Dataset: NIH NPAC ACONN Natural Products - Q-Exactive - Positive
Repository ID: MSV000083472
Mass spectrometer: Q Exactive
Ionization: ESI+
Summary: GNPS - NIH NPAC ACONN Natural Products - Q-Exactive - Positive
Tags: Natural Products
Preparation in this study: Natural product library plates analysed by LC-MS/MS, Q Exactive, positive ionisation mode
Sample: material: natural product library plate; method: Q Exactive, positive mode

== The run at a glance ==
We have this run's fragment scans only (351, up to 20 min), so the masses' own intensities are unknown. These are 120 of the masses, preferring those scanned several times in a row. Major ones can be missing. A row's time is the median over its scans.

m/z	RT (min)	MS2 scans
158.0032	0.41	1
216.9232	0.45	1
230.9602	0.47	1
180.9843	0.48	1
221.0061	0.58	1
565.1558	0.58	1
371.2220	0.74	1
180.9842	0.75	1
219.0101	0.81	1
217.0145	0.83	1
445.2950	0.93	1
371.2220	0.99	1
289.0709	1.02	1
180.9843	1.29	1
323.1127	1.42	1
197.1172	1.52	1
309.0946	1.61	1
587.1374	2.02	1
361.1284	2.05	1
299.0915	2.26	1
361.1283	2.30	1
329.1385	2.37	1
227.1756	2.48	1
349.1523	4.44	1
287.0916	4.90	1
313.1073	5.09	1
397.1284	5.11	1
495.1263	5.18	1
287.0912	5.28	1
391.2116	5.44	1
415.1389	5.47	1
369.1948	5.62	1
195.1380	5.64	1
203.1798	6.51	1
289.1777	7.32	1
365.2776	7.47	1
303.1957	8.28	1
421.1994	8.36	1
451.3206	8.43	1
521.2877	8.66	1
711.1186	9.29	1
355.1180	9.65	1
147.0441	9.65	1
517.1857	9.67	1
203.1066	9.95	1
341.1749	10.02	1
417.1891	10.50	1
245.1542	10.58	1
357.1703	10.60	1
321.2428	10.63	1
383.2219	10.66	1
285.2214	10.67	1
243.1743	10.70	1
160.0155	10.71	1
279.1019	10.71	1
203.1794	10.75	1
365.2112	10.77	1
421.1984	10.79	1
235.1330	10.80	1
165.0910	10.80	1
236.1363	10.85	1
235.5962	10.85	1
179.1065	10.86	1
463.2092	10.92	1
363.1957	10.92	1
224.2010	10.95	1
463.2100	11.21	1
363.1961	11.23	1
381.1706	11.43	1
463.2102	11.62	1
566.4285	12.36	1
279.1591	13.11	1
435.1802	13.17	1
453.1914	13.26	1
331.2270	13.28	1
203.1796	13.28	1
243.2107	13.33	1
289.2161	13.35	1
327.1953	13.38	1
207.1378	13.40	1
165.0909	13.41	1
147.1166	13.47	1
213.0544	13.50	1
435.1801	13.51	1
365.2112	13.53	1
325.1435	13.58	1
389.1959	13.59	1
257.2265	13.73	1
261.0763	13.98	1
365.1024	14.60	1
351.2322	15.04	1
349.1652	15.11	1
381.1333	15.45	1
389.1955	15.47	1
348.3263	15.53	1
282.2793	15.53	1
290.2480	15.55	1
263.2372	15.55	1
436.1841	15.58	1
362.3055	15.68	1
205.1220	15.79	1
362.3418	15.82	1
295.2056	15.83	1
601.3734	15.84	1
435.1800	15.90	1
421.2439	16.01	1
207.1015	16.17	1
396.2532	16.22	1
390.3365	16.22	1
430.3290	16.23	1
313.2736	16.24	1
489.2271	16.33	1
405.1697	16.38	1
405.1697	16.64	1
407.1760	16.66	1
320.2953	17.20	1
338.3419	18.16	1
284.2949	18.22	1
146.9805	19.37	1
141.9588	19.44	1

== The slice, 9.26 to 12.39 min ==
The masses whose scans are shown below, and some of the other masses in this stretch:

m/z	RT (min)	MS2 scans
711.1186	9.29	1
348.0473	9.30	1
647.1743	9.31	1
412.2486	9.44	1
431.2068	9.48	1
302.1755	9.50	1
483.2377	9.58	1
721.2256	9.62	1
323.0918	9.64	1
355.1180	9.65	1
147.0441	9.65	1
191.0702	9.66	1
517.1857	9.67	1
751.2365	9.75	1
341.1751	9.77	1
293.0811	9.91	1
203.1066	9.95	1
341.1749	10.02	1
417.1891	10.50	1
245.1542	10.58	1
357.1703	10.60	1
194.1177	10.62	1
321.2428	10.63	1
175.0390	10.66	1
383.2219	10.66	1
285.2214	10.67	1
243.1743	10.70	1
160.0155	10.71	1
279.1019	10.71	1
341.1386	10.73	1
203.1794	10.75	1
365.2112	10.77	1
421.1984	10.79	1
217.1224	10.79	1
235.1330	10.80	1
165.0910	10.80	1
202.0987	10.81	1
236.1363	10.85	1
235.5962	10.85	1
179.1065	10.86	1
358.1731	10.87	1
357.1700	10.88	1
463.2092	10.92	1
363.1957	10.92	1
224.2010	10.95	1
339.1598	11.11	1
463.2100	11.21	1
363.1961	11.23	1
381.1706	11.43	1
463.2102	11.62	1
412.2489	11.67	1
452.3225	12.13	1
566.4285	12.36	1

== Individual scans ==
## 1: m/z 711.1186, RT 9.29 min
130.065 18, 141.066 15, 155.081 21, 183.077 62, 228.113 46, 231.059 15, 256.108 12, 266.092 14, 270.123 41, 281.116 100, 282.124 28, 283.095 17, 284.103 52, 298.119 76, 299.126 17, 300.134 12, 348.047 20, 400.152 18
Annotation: The ion is C21H29N8O16P2+.
Assigned peaks: 141.066: C6H9N2O2+ | 183.077: C8H11N2O3+

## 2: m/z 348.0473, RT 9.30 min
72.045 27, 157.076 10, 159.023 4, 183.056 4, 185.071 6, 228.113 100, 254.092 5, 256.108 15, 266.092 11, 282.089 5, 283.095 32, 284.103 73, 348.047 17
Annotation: Tentative composition C15H14N3O3S2+.
Assigned peaks: 72.045: C3H6NO+ | 157.076: C10H9N2+ | 183.056: C11H7N2O+ | 185.071: C11H9N2O+ | 228.113: C13H14N3O+ | 254.092: C14H12N3O2+ (CH2OS2 lost) | 256.108: C14H14N3O2+ (COS2 lost) | 266.092: C15H12N3O2+ (H2OS2 lost) | 283.095: C15H13N3O3+• | 284.103: C15H14N3O3+ (S2 lost) | 348.047: C15H14N3O3S2+ precursor

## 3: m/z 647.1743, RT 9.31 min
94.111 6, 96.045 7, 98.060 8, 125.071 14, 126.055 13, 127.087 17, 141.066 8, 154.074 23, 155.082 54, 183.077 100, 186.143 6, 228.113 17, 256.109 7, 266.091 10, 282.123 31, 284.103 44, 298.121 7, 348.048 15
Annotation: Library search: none. No confident formula. By mass alone: 155.082 C7H11N2O2+, 141.066 C6H9N2O2+, 127.087 C6H11N2O+, 126.055 C6H8NO2+, 125.071 C6H9N2O+, 98.060 C5H8NO+, 96.045 C5H6NO+.

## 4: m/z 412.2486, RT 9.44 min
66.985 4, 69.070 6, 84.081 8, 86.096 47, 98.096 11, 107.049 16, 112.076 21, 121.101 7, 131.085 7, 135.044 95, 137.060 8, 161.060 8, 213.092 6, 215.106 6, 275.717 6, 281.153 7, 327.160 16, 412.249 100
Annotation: Likely formula C25H33NO4 ([M+H]+, ion C25H34NO4+).
Assigned peaks: 69.070: C5H9+ | 84.081: C5H10N+ | 86.096: C5H12N+ | 98.096: C6H12N+ | 107.049: C7H7O+ | 112.076: C6H10NO+ | 121.101: C9H13+ | 131.085: C10H11+ | 135.044: C8H7O2+ | 137.060: C8H9O2+ | 161.060: C10H9O2+ | 215.106: C14H15O2+ | 281.153: C19H21O2+ | 412.249: C25H34NO4+ precursor

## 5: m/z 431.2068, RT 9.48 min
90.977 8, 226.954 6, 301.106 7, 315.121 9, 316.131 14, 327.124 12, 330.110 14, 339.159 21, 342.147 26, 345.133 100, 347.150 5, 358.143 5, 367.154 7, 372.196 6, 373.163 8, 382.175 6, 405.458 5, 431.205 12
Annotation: Tentative composition C24H31O7+.
Assigned peaks: 301.106: C17H17O5+ | 316.131: C18H20O5+• | 327.124: C19H19O5+ | 330.110: C18H18O6+• | 339.159: C21H23O4+ (C3H8O3 lost) | 342.147: C20H22O5+• | 345.133: C19H21O6+ (C5H10O lost) | 367.154: C22H23O5+ | 431.205: C24H31O7+ precursor

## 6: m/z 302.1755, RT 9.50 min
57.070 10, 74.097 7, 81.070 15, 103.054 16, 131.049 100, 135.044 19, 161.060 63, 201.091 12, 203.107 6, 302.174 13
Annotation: The ion is C18H24NO3+.
Assigned peaks: 57.070: C4H9+ | 74.097: C4H12N+ | 81.070: C6H9+ | 103.054: C8H7+ | 131.049: C9H7O+ | 135.044: C8H7O2+ | 161.060: C10H9O2+ | 201.091: C13H13O2+ | 203.107: C13H15O2+ (C5H9NO lost) | 302.174: C18H24NO3+ precursor

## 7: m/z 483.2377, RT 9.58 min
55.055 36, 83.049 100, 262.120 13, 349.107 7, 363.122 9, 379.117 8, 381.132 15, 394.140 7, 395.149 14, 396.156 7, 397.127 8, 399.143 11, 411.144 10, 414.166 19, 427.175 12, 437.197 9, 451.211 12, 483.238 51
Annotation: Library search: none. No confident formula. Losses from the precursor: CH4O to 451.211, C4H8 to 427.175. By mass alone: 83.049 C5H7O+.

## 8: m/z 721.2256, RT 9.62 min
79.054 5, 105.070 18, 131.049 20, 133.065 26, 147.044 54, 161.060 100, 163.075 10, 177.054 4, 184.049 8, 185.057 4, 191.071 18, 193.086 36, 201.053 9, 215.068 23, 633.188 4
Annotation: Tentatively Dadahol A, COc1cc(C(O)C(COC(=O)C=Cc2ccc(O)cc2)Oc2c(OC)cc(C=CCOC(=O)C=Cc3ccc(O)cc3)cc2OC)ccc1O (C39H38O12, [M+Na]+).
Assigned peaks: 79.054: C6H7+ | 105.070: C8H9+ | 131.049: C9H7O+ | 133.065: C9H9O+ | 147.044: C9H7O2+ | 161.060: C10H9O2+ | 163.075: C10H11O2+ | 177.054: C10H9O3+ | 185.057: C10H10NaO2+ | 191.071: C11H11O3+ | 193.086: C11H13O3+ | 201.053: C10H10NaO3+ | 215.068: C11H12NaO3+
Ranked candidates for C39H38O12 [M+Na]+: Dadahol A, COc1cc(C(O)C(COC(=O)C=Cc2ccc(O)cc2)Oc2c(OC)cc(C=CCOC(=O)C=Cc3ccc(O)cc3)cc2OC)ccc1O, p=64% | COc1cc(C(OC(=O)C=Cc2ccc(O)cc2)C(COC(=O)C=Cc2ccc(O)cc2)Oc2c(OC)cc(C=CCO)cc2OC)ccc1O (in silico), p=3% | not listed, p=33%

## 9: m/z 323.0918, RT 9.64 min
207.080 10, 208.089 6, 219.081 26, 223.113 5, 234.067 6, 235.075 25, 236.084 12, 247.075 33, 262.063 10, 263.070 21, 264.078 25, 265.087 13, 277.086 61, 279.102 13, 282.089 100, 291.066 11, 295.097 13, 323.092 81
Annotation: The ion is C19H15O5+.
Assigned peaks: 207.080: C15H11O+ | 219.081: C16H11O+ | 223.113: C16H15O+ (C3O4 lost) | 235.075: C16H11O2+ (C3H4O3 lost) | 236.084: C16H12O2+• | 247.075: C17H11O2+ (C2H4O3 lost) | 263.070: C17H11O3+ (C2H4O2 lost) | 264.078: C17H12O3+• | 265.087: C17H13O3+ (C2H2O2 lost) | 277.086: C18H13O3+ (CH2O2 lost) | 279.102: C18H15O3+ (CO2 lost) | 282.089: C17H14O4+• | 291.066: C18H11O4+ (CH4O lost) | 295.097: C18H15O4+ (CO lost) | 323.092: C19H15O5+ precursor

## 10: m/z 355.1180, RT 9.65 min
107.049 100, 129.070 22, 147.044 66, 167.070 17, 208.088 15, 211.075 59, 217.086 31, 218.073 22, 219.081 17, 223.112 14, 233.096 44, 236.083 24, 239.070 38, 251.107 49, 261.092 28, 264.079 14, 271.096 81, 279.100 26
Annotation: The ion is C20H19O6+.
Assigned peaks: 107.049: C7H7O+ | 129.070: C10H9+ | 147.044: C9H7O2+ | 167.070: C9H11O3+ | 208.088: C15H12O+• | 211.075: C14H11O2+ | 217.086: C13H13O3+ | 218.073: C16H10O+• | 219.081: C16H11O+ | 223.112: C16H15O+ | 233.096: C17H13O+ | 236.083: C16H12O2+• | 239.070: C15H11O3+ | 251.107: C17H15O2+ | 264.079: C17H12O3+• | 271.096: C16H15O4+ (C4H4O2 lost)

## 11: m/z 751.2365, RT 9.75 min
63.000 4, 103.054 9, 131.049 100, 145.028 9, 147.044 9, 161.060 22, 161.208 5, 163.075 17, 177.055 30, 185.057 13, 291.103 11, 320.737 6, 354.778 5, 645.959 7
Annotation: Likely formula C40H40O13 ([M+Na]+, ion C40H40NaO13+).
Assigned peaks: 103.054: C8H7+ | 131.049: C9H7O+ | 145.028: C9H5O2+ | 147.044: C9H7O2+ | 161.060: C10H9O2+ | 163.075: C10H11O2+ | 177.055: C10H9O3+ | 185.057: C10H10NaO2+
Ranked candidates for C40H40O13 [M+Na]+: COc1cc(C=CC(=O)OCC=Cc2ccc(OC(COC(=O)C=Cc3ccc(O)c(OC)c3)C(O)c3ccc(O)c(OC)c3)c(OC)c2)ccc1O (in silico), p=19% | not listed, p=81%

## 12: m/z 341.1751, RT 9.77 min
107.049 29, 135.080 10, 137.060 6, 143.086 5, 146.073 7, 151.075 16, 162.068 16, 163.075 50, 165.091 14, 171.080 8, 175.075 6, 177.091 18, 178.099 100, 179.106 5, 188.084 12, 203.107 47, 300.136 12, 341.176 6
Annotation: The ion is C21H25O4+.
Assigned peaks: 107.049: C7H7O+ | 135.080: C9H11O+ | 137.060: C8H9O2+ | 143.086: C11H11+ | 151.075: C9H11O2+ | 162.068: C10H10O2+• | 163.075: C10H11O2+ | 165.091: C10H13O2+ | 171.080: C12H11O+ | 175.075: C11H11O2+ | 177.091: C11H13O2+ | 178.099: C11H14O2+• | 179.106: C11H15O2+ | 188.084: C12H12O2+• | 203.107: C13H15O2+ | 300.136: C18H20O4+• | 341.176: C21H25O4+ precursor

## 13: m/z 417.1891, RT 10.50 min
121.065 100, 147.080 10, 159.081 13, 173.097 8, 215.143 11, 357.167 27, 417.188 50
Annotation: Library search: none. Candidate ion formulas, none certain: C16H34O10P+ 0.21. Losses from the precursor: C2H4O2 to 357.167. By mass alone: 121.065 C8H9O+.

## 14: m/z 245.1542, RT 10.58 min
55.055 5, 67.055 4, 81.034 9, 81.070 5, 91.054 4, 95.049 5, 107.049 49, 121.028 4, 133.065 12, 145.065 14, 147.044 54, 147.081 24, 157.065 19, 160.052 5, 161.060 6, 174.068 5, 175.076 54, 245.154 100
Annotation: Tentative composition C16H21O2+.
Assigned peaks: 55.055: C4H7+ | 67.055: C5H7+ | 81.034: C5H5O+ | 81.070: C6H9+ | 91.054: C7H7+ | 95.049: C6H7O+ | 107.049: C7H7O+ | 121.028: C7H5O2+ | 133.065: C9H9O+ | 145.065: C10H9O+ | 147.044: C9H7O2+ (C7H14 lost) | 147.081: C10H11O+ (C6H10O lost) | 157.065: C11H9O+ (C5H12O lost) | 161.060: C10H9O2+ (C6H12 lost) | 175.076: C11H11O2+ (C5H10 lost) | 245.154: C16H21O2+ precursor

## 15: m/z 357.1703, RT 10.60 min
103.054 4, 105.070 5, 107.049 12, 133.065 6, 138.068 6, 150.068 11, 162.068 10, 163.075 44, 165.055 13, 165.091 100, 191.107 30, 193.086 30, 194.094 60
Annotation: Tentatively C=CCc1ccc(OC(C)C(=O)c2ccc(OC)c(OC)c2)c(OC)c1 (C21H24O5, [M+H]+).
Assigned peaks: 103.054: C8H7+ | 105.070: C8H9+ | 107.049: C7H7O+ | 133.065: C9H9O+ | 150.068: C9H10O2+• | 162.068: C10H10O2+• | 163.075: C10H11O2+ | 165.055: C9H9O3+ | 165.091: C10H13O2+ | 191.107: C12H15O2+ | 193.086: C11H13O3+ | 194.094: C11H14O3+•
Ranked candidates for C21H24O5 [M+H]+: C=CCc1ccc(OC(C)C(=O)c2ccc(OC)c(OC)c2)c(OC)c1, p=56% | not listed, p=44%

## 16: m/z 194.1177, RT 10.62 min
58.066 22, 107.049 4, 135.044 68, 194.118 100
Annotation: Tentatively (4-carboxyphenyl)methyl-trimethylazanium, C[N+](C)(C)Cc1ccc(C(=O)O)cc1 (C11H16NO2, [M]+).
Assigned peaks: 58.066: C3H8N+ | 107.049: C7H7O+ (C4H9NO lost) | 135.044: C8H7O2+ (C3H9N lost) | 194.118: C11H16NO2+ precursor
Ranked candidates for C11H16NO2 [M]+: (4-carboxyphenyl)methyl-trimethylazanium, C[N+](C)(C)Cc1ccc(C(=O)O)cc1, p=58% | (3-carboxyphenyl)methyl-trimethylazanium, C[N+](C)(C)Cc1cccc(C(=O)O)c1, p=6% | not listed, p=36%

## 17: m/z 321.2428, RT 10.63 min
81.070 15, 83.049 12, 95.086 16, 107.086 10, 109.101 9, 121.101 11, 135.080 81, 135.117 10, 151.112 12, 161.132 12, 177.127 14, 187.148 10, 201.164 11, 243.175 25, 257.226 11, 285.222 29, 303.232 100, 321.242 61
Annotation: [M+H]+ of C20H32O3; a weak lead is 12,15-Epoxy-13,14-dimethyloctadeca-12,14,16-trienoic acid, CC=Cc1oc(CCCCCCCCCCC(=O)O)c(C)c1C or something close to it.
Assigned peaks: 81.070: C6H9+ | 83.049: C5H7O+ | 95.086: C7H11+ | 107.086: C8H11+ | 109.101: C8H13+ | 121.101: C9H13+ | 135.080: C9H11O+ | 135.117: C10H15+ | 151.112: C10H15O+ | 161.132: C12H17+ | 177.127: C12H17O+ | 187.148: C14H19+ | 201.164: C15H21+ | 243.175: C17H23O+ | 257.226: C19H29+ (CH2O2 + H2O lost) | 285.222: C20H29O+ (2 H2O lost) | 303.232: C20H31O2+ (H2O lost) | 321.242: C20H33O3+ precursor

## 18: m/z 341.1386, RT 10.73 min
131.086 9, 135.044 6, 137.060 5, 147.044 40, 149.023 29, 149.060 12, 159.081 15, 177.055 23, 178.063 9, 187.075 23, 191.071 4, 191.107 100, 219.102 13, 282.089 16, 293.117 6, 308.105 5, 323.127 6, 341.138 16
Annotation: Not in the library, but it fragments like Carinatone (C=CCc1cc(OC)c(O)c(C(C)C(=O)c2ccc(OC)c(OC)c2)c1) offset by -16.0313 = -CH4. Likely C20H20O5, observed as [M+H]+. The scaffold is a hypothesis.
Assigned peaks: 131.086: C10H11+ | 135.044: C8H7O2+ | 137.060: C8H9O2+ | 147.044: C9H7O2+ | 149.023: C8H5O3+ | 149.060: C9H9O2+ | 159.081: C11H11O+ | 177.055: C10H9O3+ | 187.075: C12H11O2+ | 191.107: C12H15O2+ | 219.102: C13H15O3+ | 282.089: C17H14O4+• | 323.127: C20H19O4+ (H2O lost) | 341.138: C20H21O5+ precursor

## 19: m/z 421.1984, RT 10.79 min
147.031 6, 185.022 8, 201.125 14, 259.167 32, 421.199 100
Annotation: Likely formula C24H30O5 ([M+Na]+, ion C24H30NaO5+).
Assigned peaks: 185.022: C9H6NaO3+ | 201.125: C12H18NaO+ | 259.167: C15H24NaO2+ | 421.199: C24H30NaO5+ precursor
Ranked candidates for C24H30O5 [M+Na]+: Asacoumarin A, CC(C)=CCC(O)C(C)=CC(O)CC(C)=CCOc1ccc2ccc(=O)oc2c1, p=7% | CC(=CCOc1ccc2ccc(=O)oc2c1)CCC=C(C)CCC(=O)C(C)(C)O, p=5% | not listed, p=88%

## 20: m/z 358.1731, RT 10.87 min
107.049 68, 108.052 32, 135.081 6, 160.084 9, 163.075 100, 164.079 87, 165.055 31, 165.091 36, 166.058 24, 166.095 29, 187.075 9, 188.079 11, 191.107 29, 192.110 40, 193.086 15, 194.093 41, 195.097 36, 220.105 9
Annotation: Likely formula C21H24O5 ([M+H]+, ion C21H25O5+). The selected precursor is its M+1 isotope peak.

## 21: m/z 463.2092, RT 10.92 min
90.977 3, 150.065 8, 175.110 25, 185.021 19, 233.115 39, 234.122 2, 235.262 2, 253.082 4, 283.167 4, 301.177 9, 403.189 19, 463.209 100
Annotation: Likely formula C26H32O6 ([M+Na]+, ion C26H32NaO6+).
Assigned peaks: 175.110: C10H16NaO+ | 185.021: C9H6NaO3+ | 233.115: C12H18NaO3+ | 283.167: C17H24NaO2+ | 301.177: C17H26NaO3+ | 403.189: C24H28NaO4+ (C2H4O2 lost) | 463.209: C26H32NaO6+ precursor

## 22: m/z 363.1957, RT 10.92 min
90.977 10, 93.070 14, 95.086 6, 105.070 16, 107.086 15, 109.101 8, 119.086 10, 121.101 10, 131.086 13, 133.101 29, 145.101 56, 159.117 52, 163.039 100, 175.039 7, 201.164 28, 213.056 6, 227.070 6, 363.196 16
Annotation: The ion is C24H27O3+.
Assigned peaks: 93.070: C7H9+ | 95.086: C7H11+ | 105.070: C8H9+ | 107.086: C8H11+ | 109.101: C8H13+ | 119.086: C9H11+ | 121.101: C9H13+ | 131.086: C10H11+ | 133.101: C10H13+ | 145.101: C11H13+ | 159.117: C12H15+ | 163.039: C9H7O3+ | 175.039: C10H7O3+ | 201.164: C15H21+ | 227.070: C14H11O3+ | 363.196: C24H27O3+ precursor

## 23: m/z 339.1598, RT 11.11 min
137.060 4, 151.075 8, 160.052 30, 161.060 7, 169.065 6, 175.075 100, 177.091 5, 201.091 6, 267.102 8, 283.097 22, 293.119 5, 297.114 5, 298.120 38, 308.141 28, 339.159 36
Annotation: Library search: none. Candidate ion formulas, none certain: C21H23O4+ 0.77. Under C21H23O4+: assigned ions: 283.097 C17H15O4+, 267.102 C17H15O3+, 201.091 C13H13O2+, 177.091 C11H13O2+, 175.075 C11H11O2+, 169.065 C12H9O+, 161.060 C10H9O2+, 151.075 C9H11O2+, 137.060 C8H9O2+. Losses from the precursor: C4H8 to 283.097.

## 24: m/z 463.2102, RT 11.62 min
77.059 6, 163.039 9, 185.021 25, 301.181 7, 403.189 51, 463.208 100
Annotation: The ion is C26H32NaO6+. A better scan would help confirm this.
Assigned peaks: 77.059: C3H9O2+ | 163.039: C9H7O3+ | 185.021: C9H6NaO3+ | 301.181: C19H25O3+ | 403.189: C24H28NaO4+ (C2H4O2 lost) | 463.208: C26H32NaO6+ precursor
Ranked candidates for C26H32O6 [M+Na]+: CC(=O)OC(C)(C)C(=O)CCC(C)=CCCC(C)=CCOc1ccc2ccc(=O)oc2c1, p=17% | CC(=O)OC(C=C(C)C(O)CC=C(C)C)CC(C)=CCOc1ccc2ccc(=O)oc2c1, p=6% | CC(=O)OC(C)(C)C(=O)CC=C(C)CCCC(C)=CCOc1ccc2ccc(=O)oc2c1, p=3% | not listed, p=74%

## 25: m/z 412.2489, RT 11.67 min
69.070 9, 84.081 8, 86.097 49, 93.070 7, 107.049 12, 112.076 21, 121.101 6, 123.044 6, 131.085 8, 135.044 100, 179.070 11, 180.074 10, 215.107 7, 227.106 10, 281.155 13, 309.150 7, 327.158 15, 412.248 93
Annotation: Likely formula C25H33NO4 ([M+H]+, ion C25H34NO4+).
Assigned peaks: 69.070: C5H9+ | 84.081: C5H10N+ | 86.097: C5H12N+ | 93.070: C7H9+ | 107.049: C7H7O+ | 112.076: C6H10NO+ | 121.101: C9H13+ | 123.044: C7H7O2+ | 131.085: C10H11+ | 135.044: C8H7O2+ | 179.070: C10H11O3+ | 215.107: C14H15O2+ | 227.106: C15H15O2+ | 309.150: C20H21O3+ | 327.158: C20H23O4+ (C5H11N lost) | 412.248: C25H34NO4+ precursor

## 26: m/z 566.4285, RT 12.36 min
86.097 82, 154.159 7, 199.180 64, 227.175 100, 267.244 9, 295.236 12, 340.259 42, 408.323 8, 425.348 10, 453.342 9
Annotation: Likely formula C30H55N5O5 ([M+H]+, ion C30H56N5O5+).
Assigned peaks: 86.097: C5H12N+ | 154.159: C10H20N+ | 199.180: C11H23N2O+ | 227.175: C12H23N2O2+ | 267.244: C16H31N2O+ | 295.236: C15H29N5O+• | 340.259: C18H34N3O3+ | 408.323: C23H42N3O3+ | 425.348: C23H45N4O3+ | 453.342: C24H45N4O4+
Ranked candidates for C30H55N5O5 [M+H]+: CC(C)CC1NC(=O)C(CC(C)C)NC(=O)C(CC(C)C)NC(=O)C(CC(C)C)NC(=O)C(CC(C)C)NC1=O, p=19% | Viscumamide, CCC(C)C1NC(=O)C(CC(C)C)NC(=O)C(C(C)CC)NC(=O)C(CC(C)C)NC(=O)C(CC(C)C)NC1=O, p=13% | Clavatustide C, CCC(C)C1NC(=O)C(CC(C)C)NC(=O)C(CC(C)C)NC(=O)C(CC(C)C)NC(=O)C(C(C)CC)NC1=O, p=7% | Cyclo-(L-Ile-Leu-Leu-Leu-Leu), CCC(C)C1NC(=O)C(CC(C)C)NC(=O)C(CC(C)C)NC(=O)C(CC(C)C)NC(=O)C(CC(C)C)NC1=O, p=7% | not listed, p=54%

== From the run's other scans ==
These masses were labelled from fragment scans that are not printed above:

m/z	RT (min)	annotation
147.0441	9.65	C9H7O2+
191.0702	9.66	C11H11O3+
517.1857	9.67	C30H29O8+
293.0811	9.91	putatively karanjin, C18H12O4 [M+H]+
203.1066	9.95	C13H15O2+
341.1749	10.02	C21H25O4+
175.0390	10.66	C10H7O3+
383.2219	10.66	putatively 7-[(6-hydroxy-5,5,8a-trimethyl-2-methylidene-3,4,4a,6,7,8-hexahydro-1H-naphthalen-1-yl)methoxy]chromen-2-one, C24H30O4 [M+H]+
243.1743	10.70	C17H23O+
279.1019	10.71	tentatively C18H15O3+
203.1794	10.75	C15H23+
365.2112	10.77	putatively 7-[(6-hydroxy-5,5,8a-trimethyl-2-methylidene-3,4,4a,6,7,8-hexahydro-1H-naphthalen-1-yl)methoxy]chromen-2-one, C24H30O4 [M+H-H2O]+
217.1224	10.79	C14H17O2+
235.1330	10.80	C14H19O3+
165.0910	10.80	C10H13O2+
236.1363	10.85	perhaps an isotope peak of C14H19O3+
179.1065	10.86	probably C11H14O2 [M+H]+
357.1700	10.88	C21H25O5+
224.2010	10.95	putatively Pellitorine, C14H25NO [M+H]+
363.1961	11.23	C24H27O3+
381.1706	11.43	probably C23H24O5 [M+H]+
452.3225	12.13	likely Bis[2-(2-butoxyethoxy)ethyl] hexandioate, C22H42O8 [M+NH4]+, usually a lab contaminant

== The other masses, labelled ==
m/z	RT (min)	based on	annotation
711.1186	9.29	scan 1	C21H29N8O16P2+
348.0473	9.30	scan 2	tentatively C15H14N3O3S2+
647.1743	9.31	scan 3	unassigned
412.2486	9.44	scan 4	probably C25H33NO4 [M+H]+
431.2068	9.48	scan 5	tentatively C24H31O7+
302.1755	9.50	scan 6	C18H24NO3+
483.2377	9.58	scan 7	unassigned
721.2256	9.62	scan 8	tentatively Dadahol A, C39H38O12 [M+Na]+
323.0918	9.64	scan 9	C19H15O5+
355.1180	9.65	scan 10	C20H19O6+
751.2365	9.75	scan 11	probably C40H40O13 [M+Na]+
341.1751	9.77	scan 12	C21H25O4+
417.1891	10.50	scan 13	unassigned
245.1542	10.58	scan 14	tentatively C16H21O2+
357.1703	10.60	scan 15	tentatively C=CCc1ccc(OC(C)C(=O)c2ccc(OC)c(OC)c2)c(OC)c1, C21H24O5 [M+H]+
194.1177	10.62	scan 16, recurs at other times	tentatively (4-carboxyphenyl)methyl-trimethylazanium, C11H16NO2 [M]+, usually a lab contaminant (perhaps background, or a peak's tail)
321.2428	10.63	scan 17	tentatively 12,15-Epoxy-13,14-dimethyloctadeca-12,14,16-trienoic acid or an isomer, C20H32O3 [M+H]+
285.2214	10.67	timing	probably [M+H-2H2O]+ of the molecule that gives 321.2428 (C20H32O3)
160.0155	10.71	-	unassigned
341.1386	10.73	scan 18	probably C20H20O5 [M+H]+
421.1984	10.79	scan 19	probably C24H30O5 [M+Na]+
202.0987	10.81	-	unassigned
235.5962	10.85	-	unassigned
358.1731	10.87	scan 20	perhaps an isotope peak of C21H25O5+
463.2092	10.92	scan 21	probably C26H32O6 [M+Na]+
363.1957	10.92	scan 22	C24H27O3+
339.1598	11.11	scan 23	unassigned
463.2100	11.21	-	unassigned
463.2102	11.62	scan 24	probably C26H32NaO6+
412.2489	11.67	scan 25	probably C25H33NO4 [M+H]+
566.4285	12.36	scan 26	probably C30H55N5O5 [M+H]+

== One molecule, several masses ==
- At 10.63 min, 2 masses probably come from one molecule, tentatively 12,15-Epoxy-13,14-dimethyloctadeca-12,14,16-trienoic acid or an isomer (C20H32O3): 321.2428 [M+H]+ and 285.2214 [M+H-2H2O]+.